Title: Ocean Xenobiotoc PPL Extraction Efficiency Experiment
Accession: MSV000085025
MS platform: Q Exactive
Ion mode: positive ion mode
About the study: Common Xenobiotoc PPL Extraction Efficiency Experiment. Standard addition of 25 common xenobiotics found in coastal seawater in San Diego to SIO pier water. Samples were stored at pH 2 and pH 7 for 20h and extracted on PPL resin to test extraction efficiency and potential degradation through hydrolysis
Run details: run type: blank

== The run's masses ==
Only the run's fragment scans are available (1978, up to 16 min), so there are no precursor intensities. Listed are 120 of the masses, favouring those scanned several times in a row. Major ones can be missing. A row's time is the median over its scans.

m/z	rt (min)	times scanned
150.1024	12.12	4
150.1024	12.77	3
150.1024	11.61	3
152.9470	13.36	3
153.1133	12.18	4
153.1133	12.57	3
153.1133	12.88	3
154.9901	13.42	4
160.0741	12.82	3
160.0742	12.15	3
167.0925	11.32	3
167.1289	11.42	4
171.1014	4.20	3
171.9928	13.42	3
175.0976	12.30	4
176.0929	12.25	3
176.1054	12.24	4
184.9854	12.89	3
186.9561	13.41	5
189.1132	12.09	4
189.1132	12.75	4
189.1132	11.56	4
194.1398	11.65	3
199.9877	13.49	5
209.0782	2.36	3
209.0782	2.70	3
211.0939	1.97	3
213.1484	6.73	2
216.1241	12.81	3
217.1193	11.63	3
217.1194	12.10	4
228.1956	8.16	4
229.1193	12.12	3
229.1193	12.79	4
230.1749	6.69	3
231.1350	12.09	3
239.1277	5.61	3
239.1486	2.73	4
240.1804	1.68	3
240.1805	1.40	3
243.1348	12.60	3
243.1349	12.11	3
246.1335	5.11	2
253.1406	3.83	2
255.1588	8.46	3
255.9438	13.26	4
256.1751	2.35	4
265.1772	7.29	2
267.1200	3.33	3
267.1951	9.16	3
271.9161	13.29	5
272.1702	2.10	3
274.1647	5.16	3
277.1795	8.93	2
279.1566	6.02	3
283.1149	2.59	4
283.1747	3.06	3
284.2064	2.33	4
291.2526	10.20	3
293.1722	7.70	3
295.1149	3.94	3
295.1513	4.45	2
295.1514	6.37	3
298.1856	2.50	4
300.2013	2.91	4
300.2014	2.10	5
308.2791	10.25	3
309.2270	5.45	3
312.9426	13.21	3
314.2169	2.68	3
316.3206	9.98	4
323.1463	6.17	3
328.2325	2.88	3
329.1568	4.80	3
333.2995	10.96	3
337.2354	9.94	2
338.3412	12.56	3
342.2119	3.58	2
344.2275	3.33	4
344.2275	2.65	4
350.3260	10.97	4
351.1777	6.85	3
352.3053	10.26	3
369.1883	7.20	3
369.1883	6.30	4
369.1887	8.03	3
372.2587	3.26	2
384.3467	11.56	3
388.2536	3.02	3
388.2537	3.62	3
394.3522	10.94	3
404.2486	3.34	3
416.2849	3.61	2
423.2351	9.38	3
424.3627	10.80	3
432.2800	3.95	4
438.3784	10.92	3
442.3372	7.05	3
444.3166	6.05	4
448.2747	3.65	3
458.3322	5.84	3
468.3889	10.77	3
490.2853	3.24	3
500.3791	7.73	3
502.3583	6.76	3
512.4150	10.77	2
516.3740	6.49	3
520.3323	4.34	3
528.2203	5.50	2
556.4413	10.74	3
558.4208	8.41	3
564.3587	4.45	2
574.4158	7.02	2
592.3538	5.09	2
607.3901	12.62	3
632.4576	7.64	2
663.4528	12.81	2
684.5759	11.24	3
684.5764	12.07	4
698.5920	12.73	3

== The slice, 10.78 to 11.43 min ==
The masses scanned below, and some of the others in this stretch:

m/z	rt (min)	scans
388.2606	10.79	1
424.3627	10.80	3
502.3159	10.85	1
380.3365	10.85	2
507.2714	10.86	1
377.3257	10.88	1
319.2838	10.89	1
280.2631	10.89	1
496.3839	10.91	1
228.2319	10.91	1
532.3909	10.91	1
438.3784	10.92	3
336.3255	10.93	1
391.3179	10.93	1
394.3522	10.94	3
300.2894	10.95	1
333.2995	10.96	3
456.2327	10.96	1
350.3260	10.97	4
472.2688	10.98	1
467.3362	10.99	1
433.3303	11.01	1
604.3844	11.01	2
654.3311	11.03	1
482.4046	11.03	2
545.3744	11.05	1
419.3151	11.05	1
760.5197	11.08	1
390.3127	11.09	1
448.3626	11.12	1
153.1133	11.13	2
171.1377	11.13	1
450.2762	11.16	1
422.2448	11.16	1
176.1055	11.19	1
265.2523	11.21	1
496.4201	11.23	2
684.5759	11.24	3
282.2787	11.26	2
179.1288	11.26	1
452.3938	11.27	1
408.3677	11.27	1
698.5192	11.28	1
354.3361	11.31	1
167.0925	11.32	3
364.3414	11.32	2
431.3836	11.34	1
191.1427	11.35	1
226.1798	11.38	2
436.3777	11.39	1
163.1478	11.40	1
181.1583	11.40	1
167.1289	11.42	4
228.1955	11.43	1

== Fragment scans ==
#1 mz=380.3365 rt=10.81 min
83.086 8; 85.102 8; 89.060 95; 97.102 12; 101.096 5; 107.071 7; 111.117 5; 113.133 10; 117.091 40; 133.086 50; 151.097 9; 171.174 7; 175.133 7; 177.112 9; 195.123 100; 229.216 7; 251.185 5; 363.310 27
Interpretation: Likely 3,6,9,12-Tetraoxatetracosan-1-ol, CCCCCCCCCCCCOCCOCCOCCOCCO or a close isomer (C20H42O5, [M+NH4]+). Estimated probability 0.80. Likely class: Organooxygen compounds.
Assigned peaks: 363.310 C20H43O5+; 195.123 C8H19O5+; 175.133 C9H19O3+; 171.174 C11H23O+; 151.097 C6H15O4+; 117.091 C6H13O2+; 113.133 C8H17+; 111.117 C8H15+; 107.071 C4H11O3+; 101.096 C6H13O+; 97.102 C7H13+; 85.102 C6H13+; 83.086 C6H11+

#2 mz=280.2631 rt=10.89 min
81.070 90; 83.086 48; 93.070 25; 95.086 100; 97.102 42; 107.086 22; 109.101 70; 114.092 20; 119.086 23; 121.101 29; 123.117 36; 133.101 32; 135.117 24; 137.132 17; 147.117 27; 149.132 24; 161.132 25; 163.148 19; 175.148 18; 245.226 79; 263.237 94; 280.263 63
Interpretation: Likely the lipid FA 18:2 amide (C18H33NO, [M+H]+). Estimated probability 0.79.
Assigned peaks: 280.263 C18H34NO+ precursor; 263.237 C18H31O+; 245.226 C18H29+; 163.148 C12H19+; 149.132 C11H17+; 147.117 C11H15+; 137.132 C10H17+; 135.117 C10H15+; 133.101 C10H13+; 123.117 C9H15+; 121.101 C9H13+; 119.086 C9H11+; 114.092 C6H12NO+; 109.101 C8H13+; 107.086 C8H11+; 97.102 C7H13+; 95.086 C7H11+; 93.070 C7H9+; 83.086 C6H11+; 81.070 C6H9+

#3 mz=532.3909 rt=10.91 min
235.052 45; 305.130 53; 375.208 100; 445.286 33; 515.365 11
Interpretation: Formula candidates: C32H55NO3P+ 0.13; C34H50N3O2+ 0.09. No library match.

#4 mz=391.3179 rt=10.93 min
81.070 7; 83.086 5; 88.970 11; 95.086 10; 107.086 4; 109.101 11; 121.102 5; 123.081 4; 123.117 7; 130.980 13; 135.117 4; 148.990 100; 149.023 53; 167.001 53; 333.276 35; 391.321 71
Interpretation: Fragments with one fitting formula: 123.117 C9H15+, 109.101 C8H13+, 95.086 C7H11+, 81.070 C6H9+. Formula: undetermined. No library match.

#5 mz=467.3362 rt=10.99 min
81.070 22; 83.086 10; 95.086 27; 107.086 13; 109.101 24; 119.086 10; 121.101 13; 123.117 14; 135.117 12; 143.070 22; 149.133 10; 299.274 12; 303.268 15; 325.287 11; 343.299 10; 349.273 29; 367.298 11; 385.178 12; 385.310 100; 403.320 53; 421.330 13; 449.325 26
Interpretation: Best ion formula, uncertain: C27H47O6+. Estimated probability 0.89.
Assigned peaks: 403.320 C26H43O3+; 385.310 C26H41O2+; 303.268 C21H35O+; 299.274 C22H35+; 149.133 C11H17+; 143.070 C7H11O3+; 135.117 C10H15+; 123.117 C9H15+; 121.101 C9H13+; 119.086 C9H11+; 109.101 C8H13+; 107.086 C8H11+; 95.086 C7H11+; 83.086 C6H11+; 81.070 C6H9+

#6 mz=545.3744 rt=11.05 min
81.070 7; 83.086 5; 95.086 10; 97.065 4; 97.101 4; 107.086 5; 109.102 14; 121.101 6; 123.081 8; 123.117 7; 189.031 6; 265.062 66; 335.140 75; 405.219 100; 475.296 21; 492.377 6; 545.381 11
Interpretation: Likely formula C33H53O4P ([M+H]+, ion C33H54O4P+). Estimated probability 0.80.
Assigned peaks: 545.381 C33H54O4P+ precursor; 405.219 C23H34O4P+; 335.140 C18H24O4P+; 189.031 C7H10O4P+; 123.117 C9H15+; 121.101 C9H13+; 109.102 C8H13+; 107.086 C8H11+; 97.101 C7H13+; 97.065 C6H9O+; 95.086 C7H11+; 83.086 C6H11+; 81.070 C6H9+
Candidates for C33H53O4P [M+H]+, with the chance of each: CCC(C)(C)c1ccc(OP(=O)(OC)Oc2ccc(C(C)(C)CC)cc2C(C)(C)CC)c(C(C)(C)CC)c1 (in silico) 17%; none of these 83%

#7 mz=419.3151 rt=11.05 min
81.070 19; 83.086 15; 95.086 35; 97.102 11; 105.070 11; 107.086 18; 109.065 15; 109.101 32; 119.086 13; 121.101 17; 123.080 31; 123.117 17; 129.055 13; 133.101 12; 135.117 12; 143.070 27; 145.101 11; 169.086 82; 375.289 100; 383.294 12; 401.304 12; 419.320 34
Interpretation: The ion is C26H43O4+. Estimated probability 0.95.
Assigned peaks: 419.320 C26H43O4+ precursor; 375.289 C24H39O3+; 169.086 C9H13O3+; 145.101 C11H13+; 143.070 C7H11O3+; 135.117 C10H15+; 133.101 C10H13+; 129.055 C6H9O3+; 123.117 C9H15+; 121.101 C9H13+; 119.086 C9H11+; 109.101 C8H13+; 109.065 C7H9O+; 107.086 C8H11+; 105.070 C8H9+; 97.102 C7H13+; 95.086 C7H11+; 83.086 C6H11+; 81.070 C6H9+

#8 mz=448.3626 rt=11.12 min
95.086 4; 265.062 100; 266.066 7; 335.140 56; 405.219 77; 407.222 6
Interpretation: Best ion formula, uncertain: C24H50NO6+. This ion alone may not settle the call. Much of the strong signal is not assigned to this ion.

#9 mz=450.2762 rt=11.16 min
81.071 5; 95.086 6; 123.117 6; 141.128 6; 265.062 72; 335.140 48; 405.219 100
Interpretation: Precursor loses C2H7N to 405.219. Fragments with one fitting formula: 141.128 C9H17O+, 123.117 C9H15+, 95.086 C7H11+, 81.071 C6H9+. Formula candidates: C25H41NO4P+ 0.33. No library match.

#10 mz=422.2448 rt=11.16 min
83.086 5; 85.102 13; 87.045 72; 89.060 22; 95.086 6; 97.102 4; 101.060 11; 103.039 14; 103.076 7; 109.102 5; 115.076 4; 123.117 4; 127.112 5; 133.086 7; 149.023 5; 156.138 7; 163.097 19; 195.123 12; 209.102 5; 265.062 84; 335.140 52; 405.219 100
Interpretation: Precursor loses NH3 to 405.219. Fragments with one fitting formula: 156.138 C9H18NO+, 133.086 C6H13O3+, 109.102 C8H13+, 103.076 C5H11O2+, 103.039 C4H7O3+, 101.060 C5H9O2+, 95.086 C7H11+, 89.060 C4H9O2+, 87.045 C4H7O2+, 85.102 C6H13+, 83.086 C6H11+. Possible markers: 89.060 (polyethylene glycol unit). Formula candidates: C25H32N3O3+ 0.34. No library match.

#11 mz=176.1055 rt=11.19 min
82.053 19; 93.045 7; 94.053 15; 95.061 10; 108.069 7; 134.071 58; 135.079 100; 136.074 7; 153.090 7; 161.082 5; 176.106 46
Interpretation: Fragments with one fitting formula: 134.071 C7H8N3+. Formula: undetermined. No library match.

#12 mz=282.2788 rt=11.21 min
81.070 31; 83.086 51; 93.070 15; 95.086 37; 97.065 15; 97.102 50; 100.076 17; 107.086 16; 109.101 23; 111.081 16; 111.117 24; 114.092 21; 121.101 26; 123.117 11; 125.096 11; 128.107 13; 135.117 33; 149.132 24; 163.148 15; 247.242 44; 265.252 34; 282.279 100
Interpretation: Tentatively the lipid FA 18:1 amide (C18H35NO, [M+H]+). Estimated probability 0.64.
Assigned peaks: 282.279 C18H36NO+ precursor; 265.252 C18H33O+; 247.242 C18H31+; 149.132 C11H17+; 135.117 C10H15+; 128.107 C7H14NO+; 125.096 C8H13O+; 123.117 C9H15+; 121.101 C9H13+; 114.092 C6H12NO+; 111.117 C8H15+; 111.081 C7H11O+; 109.101 C8H13+; 107.086 C8H11+; 100.076 C5H10NO+; 97.102 C7H13+; 97.065 C6H9O+; 95.086 C7H11+; 93.070 C7H9+; 83.086 C6H11+; 81.070 C6H9+

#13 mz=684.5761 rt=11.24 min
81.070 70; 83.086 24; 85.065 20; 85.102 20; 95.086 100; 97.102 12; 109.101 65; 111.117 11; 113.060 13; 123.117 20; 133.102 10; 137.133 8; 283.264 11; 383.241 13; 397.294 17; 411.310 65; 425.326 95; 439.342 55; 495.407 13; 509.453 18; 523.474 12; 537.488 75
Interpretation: Best ion formula, uncertain: C40H78NO7+.
Assigned peaks: 537.488 C34H65O4+; 523.474 C33H63O4+; 495.407 C30H55O5+; 439.342 C26H47O5+; 425.326 C25H45O5+; 411.310 C24H43O5+; 283.264 C18H35O2+; 137.133 C10H17+; 133.102 C10H13+; 123.117 C9H15+; 113.060 C6H9O2+; 111.117 C8H15+; 109.101 C8H13+; 97.102 C7H13+; 95.086 C7H11+; 85.102 C6H13+; 85.065 C5H9O+; 83.086 C6H11+; 81.070 C6H9+

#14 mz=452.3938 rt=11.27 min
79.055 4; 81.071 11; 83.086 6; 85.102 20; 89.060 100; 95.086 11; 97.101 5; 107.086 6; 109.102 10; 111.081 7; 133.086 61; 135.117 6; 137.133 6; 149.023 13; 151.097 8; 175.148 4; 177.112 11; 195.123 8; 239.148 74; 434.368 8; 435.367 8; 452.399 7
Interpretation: Likely CCCCCCCCCCCCCCOCCOCCOCCOCCOCCO or a close isomer (C24H50O6, [M+NH4]+). Estimated probability 0.72. Likely class: Organooxygen compounds.
Assigned peaks: 452.399 C24H54NO6+ precursor; 195.123 C8H19O5+; 175.148 C13H19+; 151.097 C6H15O4+; 137.133 C10H17+; 135.117 C10H15+; 111.081 C7H11O+; 109.102 C8H13+; 107.086 C8H11+; 97.101 C7H13+; 95.086 C7H11+; 85.102 C6H13+; 83.086 C6H11+; 81.071 C6H9+; 79.055 C6H7+

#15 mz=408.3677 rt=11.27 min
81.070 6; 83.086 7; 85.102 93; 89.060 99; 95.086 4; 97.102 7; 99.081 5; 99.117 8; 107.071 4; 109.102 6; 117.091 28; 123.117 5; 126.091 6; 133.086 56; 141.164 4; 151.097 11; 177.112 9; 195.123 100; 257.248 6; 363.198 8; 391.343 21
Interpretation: Likely formula C22H46O5 ([M+NH4]+, ion C22H50NO5+). Estimated probability 0.97. Likely class: Organooxygen compounds.
Assigned peaks: 391.343 C22H47O5+; 195.123 C8H19O5+; 151.097 C6H15O4+; 141.164 C10H21+; 123.117 C9H15+; 117.091 C6H13O2+; 109.102 C8H13+; 107.071 C4H11O3+; 99.117 C7H15+; 99.081 C6H11O+; 97.102 C7H13+; 95.086 C7H11+; 85.102 C6H13+; 83.086 C6H11+; 81.070 C6H9+
Candidates for C22H46O5 [M+NH4]+, with the chance of each: CCCCCCCCCCOCC(C)OCC(C)OCC(C)OCC(C)O 25%; 2-[2-[2-(2-tetradecoxyethoxy)ethoxy]ethoxy]ethanol, CCCCCCCCCCCCCCOCCOCCOCCOCCO 14%; 1-[2-[2-[2-(2-butoxyethoxy)ethoxy]ethoxy]ethoxy]decane, CCCCCCCCCCOCCOCCOCCOCCOCCCC 10%; none of these 51%

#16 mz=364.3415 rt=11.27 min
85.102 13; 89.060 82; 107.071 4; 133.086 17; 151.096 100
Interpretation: [M+NH4]+ of C20H42O4; a weak lead is 2-[2-(2-tetradecoxyethoxy)ethoxy]ethanol, CCCCCCCCCCCCCCOCCOCCOCCO or something close to it. Estimated probability 0.60. Likely class: Organooxygen compounds.
Assigned peaks: 151.096 C6H15O4+; 107.071 C4H11O3+; 85.102 C6H13+

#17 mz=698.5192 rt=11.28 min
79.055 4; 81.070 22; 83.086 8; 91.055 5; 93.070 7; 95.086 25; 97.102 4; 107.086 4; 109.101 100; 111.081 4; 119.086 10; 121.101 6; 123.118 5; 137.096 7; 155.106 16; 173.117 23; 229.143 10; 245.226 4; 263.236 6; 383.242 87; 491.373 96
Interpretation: Best ion formula, uncertain: C39H72NO9+.
Assigned peaks: 491.373 C30H51O5+; 383.242 C21H35O6+; 229.143 C12H21O4+; 173.117 C9H17O3+; 155.106 C9H15O2+; 137.096 C9H13O+; 123.118 C9H15+; 121.101 C9H13+; 119.086 C9H11+; 111.081 C7H11O+; 109.101 C8H13+; 107.086 C8H11+; 97.102 C7H13+; 95.086 C7H11+; 93.070 C7H9+; 91.055 C7H7+; 83.086 C6H11+; 81.070 C6H9+; 79.055 C6H7+

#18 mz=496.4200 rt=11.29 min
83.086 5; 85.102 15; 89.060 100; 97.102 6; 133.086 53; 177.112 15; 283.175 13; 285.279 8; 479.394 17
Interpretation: [M+NH4]+ of C26H54O7; a weak lead is 3,6,9,12,15,18-Hexaoxadotriacontan-1-ol, CCCCCCCCCCCCCCOCCOCCOCCOCCOCCOCCO or something close to it. Estimated probability 0.59. Likely class: Organooxygen compounds.
Assigned peaks: 479.394 C26H55O7+; 97.102 C7H13+; 85.102 C6H13+; 83.086 C6H11+

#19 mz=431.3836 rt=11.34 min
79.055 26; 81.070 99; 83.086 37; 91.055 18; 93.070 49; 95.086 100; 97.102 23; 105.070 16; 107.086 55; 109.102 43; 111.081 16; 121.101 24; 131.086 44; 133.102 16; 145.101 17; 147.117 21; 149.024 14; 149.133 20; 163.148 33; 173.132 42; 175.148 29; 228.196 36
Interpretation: Formula candidates: C24H51N2O4+ 0.69. If C24H51N2O4+: assigned product ions: 228.196 C13H26NO2+, 175.148 C13H19+, 173.132 C13H17+, 163.148 C12H19+, 149.133 C11H17+, 147.117 C11H15+, 145.101 C11H13+, 133.102 C10H13+, 131.086 C10H11+, 121.101 C9H13+, 111.081 C7H11O+, 109.102 C8H13+, 107.086 C8H11+, 105.070 C8H9+, 97.102 C7H13+, 95.086 C7H11+, 93.070 C7H9+, 91.055 C7H7+, 83.086 C6H11+, 81.070 C6H9+, 79.055 C6H7+. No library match.

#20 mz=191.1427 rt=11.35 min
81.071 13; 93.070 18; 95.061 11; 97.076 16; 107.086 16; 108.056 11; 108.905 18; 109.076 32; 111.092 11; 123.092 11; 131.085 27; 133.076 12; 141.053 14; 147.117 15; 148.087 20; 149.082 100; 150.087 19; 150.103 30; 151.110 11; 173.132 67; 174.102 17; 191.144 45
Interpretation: Best ion formula, uncertain: C13H19O+. This ion alone may not settle the call.

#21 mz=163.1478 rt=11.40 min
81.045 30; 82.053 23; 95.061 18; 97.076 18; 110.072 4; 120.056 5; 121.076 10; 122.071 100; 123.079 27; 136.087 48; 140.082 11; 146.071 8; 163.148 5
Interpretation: Best ion formula, uncertain: C12H19+. This ion alone may not settle the call. Much of the strong signal is not assigned to this ion.

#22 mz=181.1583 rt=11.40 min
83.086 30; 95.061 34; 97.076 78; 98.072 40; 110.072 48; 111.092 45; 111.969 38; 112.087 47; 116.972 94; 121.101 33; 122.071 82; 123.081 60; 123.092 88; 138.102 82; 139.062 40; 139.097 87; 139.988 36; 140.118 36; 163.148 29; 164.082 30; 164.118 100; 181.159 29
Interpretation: Precursor loses H2O to 163.148. Fragments with one fitting formula: 140.118 C7H14N3+, 121.101 C9H13+, 112.087 C5H10N3+, 111.092 C6H11N2+, 110.072 C5H8N3+, 83.086 C6H11+. Possible markers: 110.072 (histidine immonium). Formula: undetermined. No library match.

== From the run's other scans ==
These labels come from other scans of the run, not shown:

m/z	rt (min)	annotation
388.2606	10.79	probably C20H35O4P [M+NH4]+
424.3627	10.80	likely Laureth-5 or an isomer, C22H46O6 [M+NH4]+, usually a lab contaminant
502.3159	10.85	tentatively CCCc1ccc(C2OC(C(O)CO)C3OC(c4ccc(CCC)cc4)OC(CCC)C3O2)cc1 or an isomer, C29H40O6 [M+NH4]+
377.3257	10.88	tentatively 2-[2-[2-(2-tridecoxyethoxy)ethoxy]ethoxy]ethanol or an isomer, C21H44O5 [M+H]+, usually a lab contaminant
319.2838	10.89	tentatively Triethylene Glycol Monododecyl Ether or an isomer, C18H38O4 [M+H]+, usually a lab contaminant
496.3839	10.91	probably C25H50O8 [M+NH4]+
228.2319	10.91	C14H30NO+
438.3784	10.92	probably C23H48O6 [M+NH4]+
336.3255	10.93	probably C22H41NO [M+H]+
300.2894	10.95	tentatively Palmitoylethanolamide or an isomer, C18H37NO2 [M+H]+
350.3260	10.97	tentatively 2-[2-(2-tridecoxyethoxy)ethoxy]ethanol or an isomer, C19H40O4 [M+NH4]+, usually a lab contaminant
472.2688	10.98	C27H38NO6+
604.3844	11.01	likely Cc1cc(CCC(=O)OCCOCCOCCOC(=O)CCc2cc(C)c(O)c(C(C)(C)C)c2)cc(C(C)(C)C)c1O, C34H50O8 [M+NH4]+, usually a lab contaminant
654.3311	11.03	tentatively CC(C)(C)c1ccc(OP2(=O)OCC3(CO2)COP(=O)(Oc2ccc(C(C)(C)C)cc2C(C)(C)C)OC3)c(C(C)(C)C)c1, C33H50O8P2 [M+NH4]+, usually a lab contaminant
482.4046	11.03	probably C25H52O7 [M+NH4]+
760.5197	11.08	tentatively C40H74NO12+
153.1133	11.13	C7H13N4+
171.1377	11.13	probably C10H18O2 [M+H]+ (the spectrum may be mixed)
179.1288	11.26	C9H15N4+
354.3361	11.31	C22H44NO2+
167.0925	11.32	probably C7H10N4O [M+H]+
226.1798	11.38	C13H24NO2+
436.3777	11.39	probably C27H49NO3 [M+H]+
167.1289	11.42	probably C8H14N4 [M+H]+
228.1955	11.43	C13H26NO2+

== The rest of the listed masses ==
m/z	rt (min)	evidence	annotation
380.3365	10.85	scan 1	likely 3,6,9,12-Tetraoxatetracosan-1-ol or an isomer, C20H42O5 [M+NH4]+, usually a lab contaminant
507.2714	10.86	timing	probably [M+Na]+ of the molecule that gives 502.3159 (C29H40O6)
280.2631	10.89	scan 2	likely FA 18:2 amide, C18H33NO [M+H]+
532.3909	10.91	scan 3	no label
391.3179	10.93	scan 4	no label
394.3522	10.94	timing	probably [M+NH4]+ of the molecule that gives 377.3257 (C21H44O5), usually a lab contaminant
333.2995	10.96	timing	probably [M+H]+ of the molecule that gives 350.3260 (tentatively 2-[2-(2-tridecoxyethoxy)ethoxy]ethanol or an isomer), usually a lab contaminant
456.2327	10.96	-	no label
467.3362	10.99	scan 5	tentatively C27H47O6+
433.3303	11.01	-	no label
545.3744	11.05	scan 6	probably C33H53O4P [M+H]+
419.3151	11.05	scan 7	C26H43O4+
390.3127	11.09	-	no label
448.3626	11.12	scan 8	tentatively C24H50NO6+ (the spectrum may be mixed)
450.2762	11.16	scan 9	no label
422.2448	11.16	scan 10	no label
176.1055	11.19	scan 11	no label
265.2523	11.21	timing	probably [M+H-NH3]+ of the molecule that gives 282.2787 (tentatively FA 18:1 amide), usually a lab contaminant
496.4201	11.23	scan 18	tentatively 3,6,9,12,15,18-Hexaoxadotriacontan-1-ol or an isomer, C26H54O7 [M+NH4]+, usually a lab contaminant
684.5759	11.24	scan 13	tentatively C40H78NO7+
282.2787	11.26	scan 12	tentatively FA 18:1 amide, C18H35NO [M+H]+, usually a lab contaminant
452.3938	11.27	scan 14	likely CCCCCCCCCCCCCCOCCOCCOCCOCCOCCO or an isomer, C24H50O6 [M+NH4]+, usually a lab contaminant
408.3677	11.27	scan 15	probably C22H46O5 [M+NH4]+, in a PEG-type series, so probably a contaminant
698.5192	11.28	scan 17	tentatively C39H72NO9+
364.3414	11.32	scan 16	tentatively 2-[2-(2-tetradecoxyethoxy)ethoxy]ethanol or an isomer, C20H42O4 [M+NH4]+, usually a lab contaminant
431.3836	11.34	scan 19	no label
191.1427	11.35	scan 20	tentatively C13H19O+
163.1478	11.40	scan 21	tentatively C12H19+ (the spectrum may be mixed)
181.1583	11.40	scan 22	no label

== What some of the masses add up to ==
- At 10.85 min, 2 masses probably come from one molecule, tentatively CCCc1ccc(C2OC(C(O)CO)C3OC(c4ccc(CCC)cc4)OC(CCC)C3O2)cc1 or an isomer (C29H40O6): 502.3159 [M+NH4]+ and 507.2714 [M+Na]+.
- At 10.88 min, 2 masses probably come from one molecule, tentatively 2-[2-[2-(2-tridecoxyethoxy)ethoxy]ethoxy]ethanol or an isomer (C21H44O5), usually a lab contaminant: 377.3257 [M+H]+ and 394.3522 [M+NH4]+.
- At 10.97 min, 2 masses probably come from one molecule, tentatively 2-[2-(2-tridecoxyethoxy)ethoxy]ethanol or an isomer (C19H40O4), usually a lab contaminant: 350.3260 [M+NH4]+ and 333.2995 [M+H]+.
- At 11.26 min, 2 masses probably come from one molecule, tentatively FA 18:1 amide (C18H35NO), usually a lab contaminant: 282.2787 [M+H]+ and 265.2523 [M+H-NH3]+.